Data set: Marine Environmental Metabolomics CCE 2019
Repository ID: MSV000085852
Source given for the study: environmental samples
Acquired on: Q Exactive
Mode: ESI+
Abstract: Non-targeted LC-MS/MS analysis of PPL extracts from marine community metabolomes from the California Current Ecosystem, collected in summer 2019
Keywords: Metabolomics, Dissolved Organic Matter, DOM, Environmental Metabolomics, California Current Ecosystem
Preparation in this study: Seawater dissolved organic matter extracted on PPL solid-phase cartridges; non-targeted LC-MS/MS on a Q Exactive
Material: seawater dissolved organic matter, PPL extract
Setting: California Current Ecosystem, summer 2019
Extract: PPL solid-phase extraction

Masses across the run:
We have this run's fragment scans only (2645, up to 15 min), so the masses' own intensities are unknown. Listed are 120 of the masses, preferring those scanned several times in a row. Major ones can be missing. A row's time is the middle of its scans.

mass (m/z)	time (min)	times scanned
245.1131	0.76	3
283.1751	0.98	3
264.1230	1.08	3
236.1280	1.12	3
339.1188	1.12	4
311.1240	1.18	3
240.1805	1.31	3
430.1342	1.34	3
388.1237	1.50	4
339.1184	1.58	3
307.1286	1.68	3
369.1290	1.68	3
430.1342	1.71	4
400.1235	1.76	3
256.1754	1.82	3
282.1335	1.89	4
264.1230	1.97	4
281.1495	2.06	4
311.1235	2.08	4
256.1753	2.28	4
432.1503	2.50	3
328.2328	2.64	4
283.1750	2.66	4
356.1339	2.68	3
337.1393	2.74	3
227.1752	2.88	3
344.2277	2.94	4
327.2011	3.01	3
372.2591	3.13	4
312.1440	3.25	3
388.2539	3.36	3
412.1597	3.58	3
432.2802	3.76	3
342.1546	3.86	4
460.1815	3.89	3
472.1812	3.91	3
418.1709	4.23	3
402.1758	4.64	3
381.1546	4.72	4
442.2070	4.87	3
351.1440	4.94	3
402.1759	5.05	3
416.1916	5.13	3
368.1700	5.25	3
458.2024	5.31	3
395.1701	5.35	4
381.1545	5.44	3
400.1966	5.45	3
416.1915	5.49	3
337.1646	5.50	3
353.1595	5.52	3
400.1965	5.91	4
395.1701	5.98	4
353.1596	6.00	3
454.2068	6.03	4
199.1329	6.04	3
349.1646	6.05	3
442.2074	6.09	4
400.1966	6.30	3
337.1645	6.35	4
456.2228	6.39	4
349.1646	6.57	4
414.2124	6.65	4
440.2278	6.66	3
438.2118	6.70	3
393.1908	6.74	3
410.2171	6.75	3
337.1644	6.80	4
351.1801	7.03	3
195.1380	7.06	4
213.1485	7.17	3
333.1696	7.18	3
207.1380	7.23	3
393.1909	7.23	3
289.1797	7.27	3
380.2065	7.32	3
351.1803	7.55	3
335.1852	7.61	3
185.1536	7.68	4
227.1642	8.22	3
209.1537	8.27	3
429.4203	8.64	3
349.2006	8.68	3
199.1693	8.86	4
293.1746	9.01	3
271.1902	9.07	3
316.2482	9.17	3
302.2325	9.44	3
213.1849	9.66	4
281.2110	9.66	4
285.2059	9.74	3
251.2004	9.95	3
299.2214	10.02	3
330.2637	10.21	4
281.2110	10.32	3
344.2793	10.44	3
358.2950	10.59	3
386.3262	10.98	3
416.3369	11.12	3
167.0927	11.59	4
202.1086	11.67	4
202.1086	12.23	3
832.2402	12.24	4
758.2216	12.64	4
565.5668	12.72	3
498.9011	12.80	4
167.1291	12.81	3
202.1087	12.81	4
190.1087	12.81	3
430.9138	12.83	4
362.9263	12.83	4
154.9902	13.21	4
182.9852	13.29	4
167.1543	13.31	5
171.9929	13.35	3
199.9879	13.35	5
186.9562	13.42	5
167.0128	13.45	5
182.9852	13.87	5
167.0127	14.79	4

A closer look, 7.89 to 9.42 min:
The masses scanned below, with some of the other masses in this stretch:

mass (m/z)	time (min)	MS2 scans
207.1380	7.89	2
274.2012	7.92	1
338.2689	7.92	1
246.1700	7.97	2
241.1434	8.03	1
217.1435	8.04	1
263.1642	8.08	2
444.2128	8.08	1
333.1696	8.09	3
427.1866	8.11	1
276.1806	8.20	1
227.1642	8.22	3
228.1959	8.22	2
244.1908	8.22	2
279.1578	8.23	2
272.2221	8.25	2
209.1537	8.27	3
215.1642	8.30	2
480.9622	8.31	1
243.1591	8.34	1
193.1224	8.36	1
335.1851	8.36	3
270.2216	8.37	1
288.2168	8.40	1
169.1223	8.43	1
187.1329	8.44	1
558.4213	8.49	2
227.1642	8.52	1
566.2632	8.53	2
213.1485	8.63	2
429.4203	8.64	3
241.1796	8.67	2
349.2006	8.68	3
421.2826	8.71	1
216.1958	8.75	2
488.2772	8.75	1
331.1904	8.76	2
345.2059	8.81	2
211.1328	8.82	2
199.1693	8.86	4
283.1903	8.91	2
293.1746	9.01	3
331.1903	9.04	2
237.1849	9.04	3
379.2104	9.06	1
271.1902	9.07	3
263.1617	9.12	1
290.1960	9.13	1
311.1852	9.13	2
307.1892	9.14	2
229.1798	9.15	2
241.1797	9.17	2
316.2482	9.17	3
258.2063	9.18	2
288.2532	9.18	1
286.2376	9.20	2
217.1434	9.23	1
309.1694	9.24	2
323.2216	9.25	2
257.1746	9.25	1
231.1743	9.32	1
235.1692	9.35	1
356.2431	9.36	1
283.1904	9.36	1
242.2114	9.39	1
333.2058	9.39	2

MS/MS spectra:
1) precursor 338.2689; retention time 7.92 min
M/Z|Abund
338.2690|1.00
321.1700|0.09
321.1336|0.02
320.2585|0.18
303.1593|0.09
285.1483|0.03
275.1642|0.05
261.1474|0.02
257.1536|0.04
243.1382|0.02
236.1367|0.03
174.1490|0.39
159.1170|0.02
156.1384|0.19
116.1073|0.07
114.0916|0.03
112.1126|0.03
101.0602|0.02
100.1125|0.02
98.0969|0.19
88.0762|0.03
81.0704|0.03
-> Likely formula C20H35NO3 ([M+H]+, ion C20H36NO3+). Estimated probability 0.85.
Peaks: 81.0704 C6H9+; 88.0762 C4H10NO+; 98.0969 C6H12N+; 100.1125 C6H14N+; 101.0602 C5H9O2+; 112.1126 C7H14N+; 114.0916 C6H12NO+; 116.1073 C6H14NO+; 156.1384 C9H18NO+; 159.1170 C12H15+; 174.1490 C9H20NO2+; 320.2585 C20H34NO2+; 338.2690 precursor

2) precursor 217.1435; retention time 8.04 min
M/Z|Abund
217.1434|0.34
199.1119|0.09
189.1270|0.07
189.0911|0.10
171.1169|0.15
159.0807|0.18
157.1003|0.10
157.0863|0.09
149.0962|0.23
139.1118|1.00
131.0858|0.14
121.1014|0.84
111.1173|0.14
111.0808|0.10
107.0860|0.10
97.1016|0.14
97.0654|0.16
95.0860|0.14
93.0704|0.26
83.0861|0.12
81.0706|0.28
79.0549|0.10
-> C11H20O4, [M+H]+: 10-Methoxy-10-oxodecanoic acid or an isomer (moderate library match). COC(=O)CCCCCCCCC(=O)O.
Peaks: 79.0549 C6H7+; 81.0706 C6H9+; 83.0861 C6H11+; 93.0704 C7H9+; 95.0860 C7H11+; 97.0654 C6H9O+; 97.1016 C7H13+; 107.0860 C8H11+; 111.1173 C8H15+; 131.0858 C10H11+; 139.1118 C9H15O+; 149.0962 C10H13O+; 217.1434 precursor

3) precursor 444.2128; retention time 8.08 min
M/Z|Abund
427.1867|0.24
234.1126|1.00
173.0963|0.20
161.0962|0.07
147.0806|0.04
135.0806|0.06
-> The ion is C23H30N3O6+. Estimated probability 1.00. Likely class: Benzene and substituted derivatives.
Peaks: 135.0806 C9H11O+; 147.0806 C10H11O+; 161.0962 C11H13O+; 173.0963 C12H13O+; 234.1126 C13H16NO3+; 427.1867 C23H27N2O6+

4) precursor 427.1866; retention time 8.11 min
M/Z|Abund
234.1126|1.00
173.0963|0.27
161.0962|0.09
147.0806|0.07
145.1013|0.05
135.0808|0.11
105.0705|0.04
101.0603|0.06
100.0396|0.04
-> [M+H]+ of C23H26N2O6; best candidate, uncertain: CC(C)(c1ccc(OCC2CNC(=O)O2)cc1)c1ccc(OCC2CNC(=O)O2)cc1. Estimated probability 0.52.
Peaks: 100.0396 C4H6NO2+; 101.0603 C5H9O2+; 105.0705 C8H9+; 135.0808 C9H11O+; 147.0806 C10H11O+; 161.0962 C11H13O+; 173.0963 C12H13O+; 234.1126 C13H16NO3+
Structure candidates for C23H26N2O6 [M+H]+, most likely first: 52% CC(C)(c1ccc(OCC2CNC(=O)O2)cc1)c1ccc(OCC2CNC(=O)O2)cc1; 48% not listed

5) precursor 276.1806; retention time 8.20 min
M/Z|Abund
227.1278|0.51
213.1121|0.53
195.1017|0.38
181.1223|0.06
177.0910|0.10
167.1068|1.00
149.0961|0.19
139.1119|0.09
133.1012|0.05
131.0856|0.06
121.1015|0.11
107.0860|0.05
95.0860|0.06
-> Likely formula C13H22O5 ([M+NH4]+, ion C13H26NO5+). Estimated probability 1.00.
Peaks: 95.0860 C7H11+; 107.0860 C8H11+; 131.0856 C10H11+; 139.1119 C9H15O+; 149.0961 C10H13O+; 167.1068 C10H15O2+; 177.0910 C11H13O2+; 181.1223 C11H17O2+; 195.1017 C11H15O3+; 213.1121 C11H17O4+; 227.1278 C12H19O4+
Structure candidates for C13H22O5 [M+NH4]+, most likely first: 43% dimethyl 4-oxoundecanedioate, COC(=O)CCCCCCC(=O)CCC(=O)OC; 9% dimethyl 6-oxoundecanedioate, COC(=O)CCCCC(=O)CCCCC(=O)OC; 6% dimethyl 5-oxoundecanedioate, COC(=O)CCCCCC(=O)CCCC(=O)OC; 6% dimethyl 2-(4-oxobutyl)heptanedioate, COC(=O)CCCCC(CCCC=O)C(=O)OC; 36% not listed

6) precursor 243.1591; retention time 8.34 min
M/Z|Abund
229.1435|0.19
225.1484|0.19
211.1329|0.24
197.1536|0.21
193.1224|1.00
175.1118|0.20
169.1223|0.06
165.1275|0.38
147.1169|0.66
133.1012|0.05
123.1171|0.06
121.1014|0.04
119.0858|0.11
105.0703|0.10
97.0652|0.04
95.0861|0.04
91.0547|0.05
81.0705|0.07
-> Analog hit: Methyl jasmonate | CCC=CCC1C(=O)CCC1CC(=O)OC | [M+H]+ | delta +18.0106 | +H2O. That gives C13H23O4+. The formula is firmer than the structure.
Peaks: 81.0705 C6H9+; 91.0547 C7H7+; 95.0861 C7H11+; 97.0652 C6H9O+; 105.0703 C8H9+; 119.0858 C9H11+; 123.1171 C9H15+; 147.1169 C11H15+; 165.1275 C11H17O+; 169.1223 C10H17O2+; 175.1118 C12H15O+; 193.1224 C12H17O2+; 211.1329 C12H19O3+; 225.1484 C13H21O3+

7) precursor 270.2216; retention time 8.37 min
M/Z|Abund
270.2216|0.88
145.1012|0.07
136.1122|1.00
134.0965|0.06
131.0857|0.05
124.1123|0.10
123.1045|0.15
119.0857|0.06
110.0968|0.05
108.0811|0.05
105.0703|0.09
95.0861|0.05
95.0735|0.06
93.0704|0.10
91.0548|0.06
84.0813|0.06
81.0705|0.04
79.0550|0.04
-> The ion is C19H28N+. Estimated probability 0.98.
Peaks: 79.0550 C6H7+; 81.0705 C6H9+; 84.0813 C5H10N+; 91.0548 C7H7+; 93.0704 C7H9+; 95.0861 C7H11+; 105.0703 C8H9+; 108.0811 C7H10N+; 110.0968 C7H12N+; 119.0857 C9H11+; 124.1123 C8H14N+; 131.0857 C10H11+; 134.0965 C9H12N+; 136.1122 C9H14N+; 270.2216 precursor

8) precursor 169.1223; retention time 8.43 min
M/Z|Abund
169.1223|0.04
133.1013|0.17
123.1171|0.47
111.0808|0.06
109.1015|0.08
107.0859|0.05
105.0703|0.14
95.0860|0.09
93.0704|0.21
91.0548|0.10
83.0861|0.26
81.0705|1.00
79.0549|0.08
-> The ion is C10H17O2+. Possibly formed in the source. Estimated probability 1.00.
Peaks: 79.0549 C6H7+; 81.0705 C6H9+; 83.0861 C6H11+; 91.0548 C7H7+; 93.0704 C7H9+; 95.0860 C7H11+; 105.0703 C8H9+; 107.0859 C8H11+; 109.1015 C8H13+; 111.0808 C7H11O+; 123.1171 C9H15+; 169.1223 precursor

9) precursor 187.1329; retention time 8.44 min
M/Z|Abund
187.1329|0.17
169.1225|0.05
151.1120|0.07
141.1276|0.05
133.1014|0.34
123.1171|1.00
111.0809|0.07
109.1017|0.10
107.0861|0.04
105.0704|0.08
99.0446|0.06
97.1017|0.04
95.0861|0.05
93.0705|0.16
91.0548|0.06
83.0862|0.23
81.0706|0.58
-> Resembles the [M+H]+ spectrum of 3-hydroxy-8-undecenoic acid (CCC=CCCCCC(O)CC(=O)O, m/z 201.1485); the precursor differs by -CH2. Likely C10H18O3, observed as [M+H]+. The scaffold is a hypothesis.
Peaks: 81.0706 C6H9+; 83.0862 C6H11+; 91.0548 C7H7+; 93.0705 C7H9+; 95.0861 C7H11+; 97.1017 C7H13+; 105.0704 C8H9+; 107.0861 C8H11+; 109.1017 C8H13+; 123.1171 C9H15+; 141.1276 C9H17O+; 151.1120 C10H15O+; 169.1225 C10H17O2+; 187.1329 precursor

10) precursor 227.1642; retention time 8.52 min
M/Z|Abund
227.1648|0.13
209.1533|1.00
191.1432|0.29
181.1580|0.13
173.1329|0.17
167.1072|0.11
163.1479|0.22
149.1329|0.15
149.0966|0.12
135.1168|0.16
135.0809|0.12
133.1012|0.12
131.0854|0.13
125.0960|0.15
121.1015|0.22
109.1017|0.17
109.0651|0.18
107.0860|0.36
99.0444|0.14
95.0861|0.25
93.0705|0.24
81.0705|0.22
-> Likely formula C13H22O3 ([M+H]+, ion C13H23O3+). Estimated probability 0.84.
Peaks: 81.0705 C6H9+; 93.0705 C7H9+; 95.0861 C7H11+; 99.0444 C5H7O2+; 107.0860 C8H11+; 109.0651 C7H9O+; 109.1017 C8H13+; 125.0960 C8H13O+; 131.0854 C10H11+; 135.1168 C10H15+; 149.0966 C10H13O+; 149.1329 C11H17+; 163.1479 C12H19+; 167.1072 C10H15O2+; 173.1329 C13H17+; 191.1432 C13H19O+; 209.1533 C13H21O2+; 227.1648 precursor

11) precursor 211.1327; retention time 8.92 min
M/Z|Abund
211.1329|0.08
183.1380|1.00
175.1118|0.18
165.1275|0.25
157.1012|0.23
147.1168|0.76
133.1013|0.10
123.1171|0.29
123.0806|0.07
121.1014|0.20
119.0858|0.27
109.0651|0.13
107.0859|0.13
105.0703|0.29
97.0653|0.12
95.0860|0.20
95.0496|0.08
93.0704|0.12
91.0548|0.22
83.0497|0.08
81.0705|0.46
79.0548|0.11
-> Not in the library, but it fragments like FA 12:2;O2 offset by -18.0106 = -H2O. Ion formula C12H19O3+. The scaffold is a hypothesis.
Peaks: 79.0548 C6H7+; 81.0705 C6H9+; 83.0497 C5H7O+; 91.0548 C7H7+; 93.0704 C7H9+; 95.0496 C6H7O+; 95.0860 C7H11+; 97.0653 C6H9O+; 105.0703 C8H9+; 107.0859 C8H11+; 109.0651 C7H9O+; 119.0858 C9H11+; 123.0806 C8H11O+; 123.1171 C9H15+; 147.1168 C11H15+; 157.1012 C12H13+; 165.1275 C11H17O+; 175.1118 C12H15O+; 183.1380 C11H19O2+; 211.1329 precursor

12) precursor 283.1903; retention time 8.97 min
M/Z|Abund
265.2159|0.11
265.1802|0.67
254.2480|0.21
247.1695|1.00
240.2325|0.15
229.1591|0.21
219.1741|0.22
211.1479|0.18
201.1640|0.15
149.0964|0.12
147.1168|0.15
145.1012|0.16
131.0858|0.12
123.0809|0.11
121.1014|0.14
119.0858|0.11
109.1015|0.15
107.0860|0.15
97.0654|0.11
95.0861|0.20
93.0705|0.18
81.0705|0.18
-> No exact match. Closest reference: FA 18:2;O3 ([M+H-H2O]+ 311.2217), shifted by -28.0313 (-C2H4). Ion formula C16H27O4+. The link is tentative.
Peaks: 81.0705 C6H9+; 93.0705 C7H9+; 95.0861 C7H11+; 97.0654 C6H9O+; 107.0860 C8H11+; 109.1015 C8H13+; 119.0858 C9H11+; 123.0809 C8H11O+; 131.0858 C10H11+; 147.1168 C11H15+; 149.0964 C10H13O+; 201.1640 C15H21+; 211.1479 C16H19+; 229.1591 C16H21O+; 247.1695 C16H23O2+; 265.1802 C16H25O3+

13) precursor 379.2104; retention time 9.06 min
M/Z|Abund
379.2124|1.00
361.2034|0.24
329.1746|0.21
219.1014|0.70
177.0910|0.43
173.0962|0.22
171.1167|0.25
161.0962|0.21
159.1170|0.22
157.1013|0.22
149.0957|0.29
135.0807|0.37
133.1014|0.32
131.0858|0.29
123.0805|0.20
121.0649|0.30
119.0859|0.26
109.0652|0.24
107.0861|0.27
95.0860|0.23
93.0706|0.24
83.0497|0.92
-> The ion is C21H31O6+. Estimated probability 1.00.
Peaks: 83.0497 C5H7O+; 93.0706 C7H9+; 95.0860 C7H11+; 107.0861 C8H11+; 109.0652 C7H9O+; 119.0859 C9H11+; 121.0649 C8H9O+; 123.0805 C8H11O+; 131.0858 C10H11+; 135.0807 C9H11O+; 149.0957 C10H13O+; 157.1013 C12H13+; 159.1170 C12H15+; 161.0962 C11H13O+; 171.1167 C13H15+; 173.0962 C12H13O+; 177.0910 C11H13O2+; 219.1014 C13H15O3+; 379.2124 precursor

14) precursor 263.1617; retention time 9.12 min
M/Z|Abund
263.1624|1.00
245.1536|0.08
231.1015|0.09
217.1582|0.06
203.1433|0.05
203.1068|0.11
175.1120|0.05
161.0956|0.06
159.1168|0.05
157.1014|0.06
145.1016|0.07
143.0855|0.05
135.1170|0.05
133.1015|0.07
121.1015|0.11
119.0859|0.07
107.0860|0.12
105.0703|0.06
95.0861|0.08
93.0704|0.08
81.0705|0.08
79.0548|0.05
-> The ion is C14H24NaO3+. Another ion of the same compound would help confirm this. Estimated probability 0.97.
Peaks: 79.0548 C6H7+; 81.0705 C6H9+; 93.0704 C7H9+; 95.0861 C7H11+; 105.0703 C8H9+; 107.0860 C8H11+; 119.0859 C9H11+; 135.1170 C10H15+; 143.0855 C11H11+; 157.1014 C12H13+; 159.1168 C12H15+; 161.0956 C11H13O+; 175.1120 C12H15O+; 203.1433 C14H19O+; 263.1624 precursor

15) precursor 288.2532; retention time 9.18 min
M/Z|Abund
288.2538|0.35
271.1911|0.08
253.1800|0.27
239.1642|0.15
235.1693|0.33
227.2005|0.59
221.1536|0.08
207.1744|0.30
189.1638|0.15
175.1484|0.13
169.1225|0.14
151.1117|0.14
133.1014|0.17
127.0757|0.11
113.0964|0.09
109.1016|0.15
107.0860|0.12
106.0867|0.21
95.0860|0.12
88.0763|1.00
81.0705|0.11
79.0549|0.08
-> Likely formula C16H33NO3 ([M+H]+, ion C16H34NO3+). Estimated probability 0.94. Likely class: Fatty Acyls.
Peaks: 79.0549 C6H7+; 81.0705 C6H9+; 88.0763 C4H10NO+; 95.0860 C7H11+; 106.0867 C4H12NO2+; 107.0860 C8H11+; 109.1016 C8H13+; 113.0964 C7H13O+; 127.0757 C7H11O2+; 151.1117 C10H15O+; 175.1484 C13H19+; 189.1638 C14H21+; 207.1744 C14H23O+; 227.2005 C14H27O2+; 288.2538 precursor

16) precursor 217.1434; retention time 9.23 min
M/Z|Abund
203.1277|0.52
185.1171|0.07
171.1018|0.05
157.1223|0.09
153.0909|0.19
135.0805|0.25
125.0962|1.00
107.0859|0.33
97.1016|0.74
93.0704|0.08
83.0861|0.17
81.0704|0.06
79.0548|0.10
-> [M+H]+ of C11H20O4, probably Dimethyl azelate, COC(=O)CCCCCCCC(=O)OC. Estimated probability 0.71.
Peaks: 79.0548 C6H7+; 81.0704 C6H9+; 83.0861 C6H11+; 93.0704 C7H9+; 97.1016 C7H13+; 107.0859 C8H11+; 125.0962 C8H13O+; 135.0805 C9H11O+; 153.0909 C9H13O2+; 157.1223 C9H17O2+ from *CCCCCCCC(=O)OC; 171.1018 C9H15O3+; 185.1171 C10H17O3+; 203.1277 C10H19O4+
Structure candidates for C11H20O4 [M+H]+, most likely first: 71% Dimethyl azelate, COC(=O)CCCCCCCC(=O)OC; 4% 10-Methoxy-10-oxodecanoic acid, COC(=O)CCCCCCCCC(=O)O; 25% not listed

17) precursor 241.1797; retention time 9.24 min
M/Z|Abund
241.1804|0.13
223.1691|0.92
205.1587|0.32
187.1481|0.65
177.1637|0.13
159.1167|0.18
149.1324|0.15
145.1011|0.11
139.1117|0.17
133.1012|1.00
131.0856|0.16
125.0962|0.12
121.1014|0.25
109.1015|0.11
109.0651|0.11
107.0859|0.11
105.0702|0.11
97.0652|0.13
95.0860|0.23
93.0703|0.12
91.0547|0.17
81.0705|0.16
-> The ion is C14H25O3+. Estimated probability 0.99.
Peaks: 81.0705 C6H9+; 91.0547 C7H7+; 93.0703 C7H9+; 95.0860 C7H11+; 97.0652 C6H9O+; 105.0702 C8H9+; 107.0859 C8H11+; 109.0651 C7H9O+; 109.1015 C8H13+; 125.0962 C8H13O+; 131.0856 C10H11+; 139.1117 C9H15O+; 149.1324 C11H17+; 159.1167 C12H15+; 177.1637 C13H21+; 187.1481 C14H19+; 205.1587 C14H21O+; 223.1691 C14H23O2+; 241.1804 precursor

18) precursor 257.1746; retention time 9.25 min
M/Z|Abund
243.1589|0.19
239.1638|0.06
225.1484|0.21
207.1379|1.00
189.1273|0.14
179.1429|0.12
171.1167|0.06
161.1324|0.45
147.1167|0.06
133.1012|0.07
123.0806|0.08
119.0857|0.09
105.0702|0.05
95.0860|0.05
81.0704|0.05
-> A weak lead: FA 13:2;O2 methyl ester, C14H24O4, [M+H]+. Estimated probability 0.54.
Peaks: 81.0704 C6H9+; 95.0860 C7H11+; 105.0702 C8H9+; 119.0857 C9H11+; 123.0806 C8H11O+; 147.1167 C11H15+; 161.1324 C12H17+; 171.1167 C13H15+; 179.1429 C12H19O+; 189.1273 C13H17O+; 207.1379 C13H19O2+; 225.1484 C13H21O3+; 243.1589 C13H23O4+

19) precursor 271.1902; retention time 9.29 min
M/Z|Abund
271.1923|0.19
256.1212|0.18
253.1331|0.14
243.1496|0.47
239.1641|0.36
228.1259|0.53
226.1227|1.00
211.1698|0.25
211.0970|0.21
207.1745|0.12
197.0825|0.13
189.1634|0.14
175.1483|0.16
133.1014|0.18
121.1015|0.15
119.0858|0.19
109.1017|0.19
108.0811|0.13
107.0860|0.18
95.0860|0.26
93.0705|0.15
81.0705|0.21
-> Likely formula C15H26O4 ([M+H]+, ion C15H27O4+). Estimated probability 0.84.
Peaks: 81.0705 C6H9+; 93.0705 C7H9+; 95.0860 C7H11+; 107.0860 C8H11+; 109.1017 C8H13+; 119.0858 C9H11+; 175.1483 C13H19+; 189.1634 C14H21+; 207.1745 C14H23O+; 211.1698 C13H23O2+; 239.1641 C14H23O3+; 271.1923 precursor

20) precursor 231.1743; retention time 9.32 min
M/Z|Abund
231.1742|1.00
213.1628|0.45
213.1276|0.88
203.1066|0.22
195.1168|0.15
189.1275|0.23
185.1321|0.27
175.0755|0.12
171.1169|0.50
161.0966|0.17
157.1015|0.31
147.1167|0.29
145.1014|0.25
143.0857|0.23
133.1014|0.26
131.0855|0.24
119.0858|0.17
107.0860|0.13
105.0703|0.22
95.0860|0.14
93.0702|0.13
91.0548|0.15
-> The ion is C16H23O+. Estimated probability 1.00.
Peaks: 91.0548 C7H7+; 93.0702 C7H9+; 95.0860 C7H11+; 105.0703 C8H9+; 107.0860 C8H11+; 119.0858 C9H11+; 131.0855 C10H11+; 143.0857 C11H11+; 147.1167 C11H15+; 157.1015 C12H13+; 161.0966 C11H13O+; 171.1169 C13H15+; 185.1321 C14H17+; 189.1275 C13H17O+; 231.1742 precursor

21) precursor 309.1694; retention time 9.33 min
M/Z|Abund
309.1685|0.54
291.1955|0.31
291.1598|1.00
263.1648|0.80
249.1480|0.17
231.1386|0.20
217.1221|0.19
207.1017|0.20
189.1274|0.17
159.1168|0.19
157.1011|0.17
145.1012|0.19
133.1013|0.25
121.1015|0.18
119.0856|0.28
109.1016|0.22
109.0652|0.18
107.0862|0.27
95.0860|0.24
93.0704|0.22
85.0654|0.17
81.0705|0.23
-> Precursor loses H2O to 291.1598, CH2O2 to 263.1648, C2H4O2 to 249.1480. Low-mass fragments fit 119.0856 C9H11+, 109.1016 C8H13+, 109.0652 C7H9O+, 107.0862 C8H11+, 95.0860 C7H11+, 93.0704 C7H9+, 85.0654 C5H9O+, 81.0705 C6H9+.

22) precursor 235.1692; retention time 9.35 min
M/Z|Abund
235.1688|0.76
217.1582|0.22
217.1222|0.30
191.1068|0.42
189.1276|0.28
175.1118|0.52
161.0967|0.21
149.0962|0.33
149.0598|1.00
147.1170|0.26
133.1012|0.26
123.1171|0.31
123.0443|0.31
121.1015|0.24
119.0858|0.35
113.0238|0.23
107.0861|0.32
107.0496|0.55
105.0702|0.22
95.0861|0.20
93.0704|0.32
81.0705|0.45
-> The ion is C15H23O2+. Estimated probability 1.00.
Peaks: 81.0705 C6H9+; 93.0704 C7H9+; 95.0861 C7H11+; 105.0702 C8H9+; 107.0496 C7H7O+; 107.0861 C8H11+; 119.0858 C9H11+; 123.0443 C7H7O2+; 123.1171 C9H15+; 147.1170 C11H15+; 149.0598 C9H9O2+; 149.0962 C10H13O+; 161.0967 C11H13O+; 175.1118 C12H15O+; 189.1276 C13H17O+; 191.1068 C12H15O2+; 235.1688 precursor

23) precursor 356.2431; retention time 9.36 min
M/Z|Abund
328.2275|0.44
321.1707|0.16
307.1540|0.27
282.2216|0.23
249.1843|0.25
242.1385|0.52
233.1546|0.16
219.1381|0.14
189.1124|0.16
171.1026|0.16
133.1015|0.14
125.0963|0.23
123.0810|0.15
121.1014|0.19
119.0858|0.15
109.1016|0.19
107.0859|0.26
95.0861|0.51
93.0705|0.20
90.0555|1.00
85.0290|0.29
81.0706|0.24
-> Ion formula probably C19H34NO5+. Estimated probability 0.78.
Peaks: 81.0706 C6H9+; 85.0290 C4H5O2+; 90.0555 C3H8NO2+; 93.0705 C7H9+; 95.0861 C7H11+; 107.0859 C8H11+; 109.1016 C8H13+; 119.0858 C9H11+; 123.0810 C8H11O+; 125.0963 C8H13O+; 171.1026 C9H15O3+; 189.1124 C9H17O4+; 242.1385 C12H20NO4+

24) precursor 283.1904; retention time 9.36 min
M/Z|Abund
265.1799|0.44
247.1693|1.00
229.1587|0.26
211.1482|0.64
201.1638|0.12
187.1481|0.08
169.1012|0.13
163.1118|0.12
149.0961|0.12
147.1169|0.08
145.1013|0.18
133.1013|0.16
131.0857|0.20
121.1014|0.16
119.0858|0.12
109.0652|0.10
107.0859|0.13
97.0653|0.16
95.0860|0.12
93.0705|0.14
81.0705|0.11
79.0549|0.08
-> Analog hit: FA 18:2;O3 | [M+H-H2O]+ | delta -28.0313 | -C2H4. That gives C16H27O4+. The link is tentative.
Peaks: 79.0549 C6H7+; 81.0705 C6H9+; 93.0705 C7H9+; 95.0860 C7H11+; 97.0653 C6H9O+; 107.0859 C8H11+; 109.0652 C7H9O+; 119.0858 C9H11+; 131.0857 C10H11+; 147.1169 C11H15+; 149.0961 C10H13O+; 163.1118 C11H15O+; 201.1638 C15H21+; 211.1482 C16H19+; 229.1587 C16H21O+; 247.1693 C16H23O2+; 265.1799 C16H25O3+

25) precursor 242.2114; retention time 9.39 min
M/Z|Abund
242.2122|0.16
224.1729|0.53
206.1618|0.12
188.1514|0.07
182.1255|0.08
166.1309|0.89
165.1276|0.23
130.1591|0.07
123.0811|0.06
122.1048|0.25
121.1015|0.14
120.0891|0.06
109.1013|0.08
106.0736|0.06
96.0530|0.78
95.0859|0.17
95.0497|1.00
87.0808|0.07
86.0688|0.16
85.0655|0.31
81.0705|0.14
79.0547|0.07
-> Likely formula C14H24O2 ([M+NH4]+, ion C14H28NO2+).

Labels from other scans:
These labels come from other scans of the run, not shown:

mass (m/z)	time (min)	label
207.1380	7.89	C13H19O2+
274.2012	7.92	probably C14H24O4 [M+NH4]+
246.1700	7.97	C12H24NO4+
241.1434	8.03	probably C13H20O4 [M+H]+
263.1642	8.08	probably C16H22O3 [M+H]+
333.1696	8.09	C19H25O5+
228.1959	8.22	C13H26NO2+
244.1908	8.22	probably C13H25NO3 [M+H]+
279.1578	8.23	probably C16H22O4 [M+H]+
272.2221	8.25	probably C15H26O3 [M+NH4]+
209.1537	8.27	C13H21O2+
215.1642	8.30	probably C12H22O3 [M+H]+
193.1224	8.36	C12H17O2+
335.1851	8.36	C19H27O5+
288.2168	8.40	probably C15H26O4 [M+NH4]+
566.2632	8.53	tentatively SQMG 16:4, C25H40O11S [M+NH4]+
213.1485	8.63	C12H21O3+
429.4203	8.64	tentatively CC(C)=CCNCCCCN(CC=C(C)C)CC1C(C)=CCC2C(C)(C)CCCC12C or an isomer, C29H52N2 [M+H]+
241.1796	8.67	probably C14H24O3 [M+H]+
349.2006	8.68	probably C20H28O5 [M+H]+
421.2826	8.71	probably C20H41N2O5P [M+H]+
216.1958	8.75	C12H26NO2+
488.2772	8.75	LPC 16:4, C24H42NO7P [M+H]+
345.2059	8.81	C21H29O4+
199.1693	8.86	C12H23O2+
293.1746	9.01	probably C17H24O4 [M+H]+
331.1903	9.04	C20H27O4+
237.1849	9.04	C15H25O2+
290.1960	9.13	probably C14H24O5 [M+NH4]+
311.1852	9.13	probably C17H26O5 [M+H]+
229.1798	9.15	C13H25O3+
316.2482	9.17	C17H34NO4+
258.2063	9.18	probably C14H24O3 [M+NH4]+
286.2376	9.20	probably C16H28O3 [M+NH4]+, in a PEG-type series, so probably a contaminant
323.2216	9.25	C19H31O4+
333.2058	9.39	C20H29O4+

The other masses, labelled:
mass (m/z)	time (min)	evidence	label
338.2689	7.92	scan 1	probably C20H35NO3 [M+H]+
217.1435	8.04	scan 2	tentatively 10-Methoxy-10-oxodecanoic acid or an isomer, C11H20O4 [M+H]+, usually a lab contaminant
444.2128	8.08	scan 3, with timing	probably [M+NH4]+ of the molecule that gives 427.1866 (C23H26N2O6), usually a lab contaminant
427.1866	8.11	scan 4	tentatively CC(C)(c1ccc(OCC2CNC(=O)O2)cc1)c1ccc(OCC2CNC(=O)O2)cc1, C23H26N2O6 [M+H]+, usually a lab contaminant
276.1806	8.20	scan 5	probably C13H22O5 [M+NH4]+
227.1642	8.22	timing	probably [M+H-NH3]+ of the molecule that gives 244.1908 (C13H25NO3)
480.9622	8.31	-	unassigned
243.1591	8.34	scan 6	C13H23O4+
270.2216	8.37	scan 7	C19H28N+
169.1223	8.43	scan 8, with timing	probably [M+H-H2O]+ of the molecule that gives 187.1329 (C10H18O3)
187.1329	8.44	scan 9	probably C10H18O3 [M+H]+
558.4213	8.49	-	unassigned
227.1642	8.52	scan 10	probably C13H22O3 [M+H]+
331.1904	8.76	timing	probably [M+H-H2O]+ of the molecule that gives 349.2006 (C20H28O5)
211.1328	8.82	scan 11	C12H19O3+
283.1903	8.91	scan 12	C16H27O4+
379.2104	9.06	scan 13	C21H31O6+
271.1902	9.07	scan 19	probably C15H26O4 [M+H]+
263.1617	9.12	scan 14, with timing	probably [M+Na]+ of the molecule that gives 258.2063 (C14H24O3)
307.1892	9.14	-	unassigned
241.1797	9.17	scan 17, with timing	probably [M+H]+ of the molecule that gives 258.2063 (C14H24O3)
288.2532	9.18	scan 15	probably C16H33NO3 [M+H]+
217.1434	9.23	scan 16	likely Dimethyl azelate, C11H20O4 [M+H]+
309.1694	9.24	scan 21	unassigned
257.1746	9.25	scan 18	tentatively FA 13:2;O2 methyl ester, C14H24O4 [M+H]+
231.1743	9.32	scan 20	C16H23O+
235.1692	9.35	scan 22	C15H23O2+
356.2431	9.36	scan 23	tentatively C19H34NO5+
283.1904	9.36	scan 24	C16H27O4+
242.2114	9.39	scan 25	probably C14H24O2 [M+NH4]+, in a PEG-type series, so probably a contaminant

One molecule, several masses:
- At 8.11 min, 2 masses probably come from one molecule, tentatively CC(C)(c1ccc(OCC2CNC(=O)O2)cc1)c1ccc(OCC2CNC(=O)O2)cc1 (C23H26N2O6), usually a lab contaminant: 427.1866 [M+H]+ and 444.2128 [M+NH4]+.
- At 8.22 min, 2 masses probably come from one molecule, C13H25NO3: 244.1908 [M+H]+ and 227.1642 [M+H-NH3]+.
- At 8.44 min, 2 masses probably come from one molecule, C10H18O3: 187.1329 [M+H]+ and 169.1223 [M+H-H2O]+.
- At 8.68 min, 2 masses probably come from one molecule, C20H28O5: 349.2006 [M+H]+ and 331.1904 [M+H-H2O]+.
- At 9.18 min, 3 masses probably come from one molecule, C14H24O3: 258.2063 [M+NH4]+, 241.1797 [M+H]+ and 263.1617 [M+Na]+.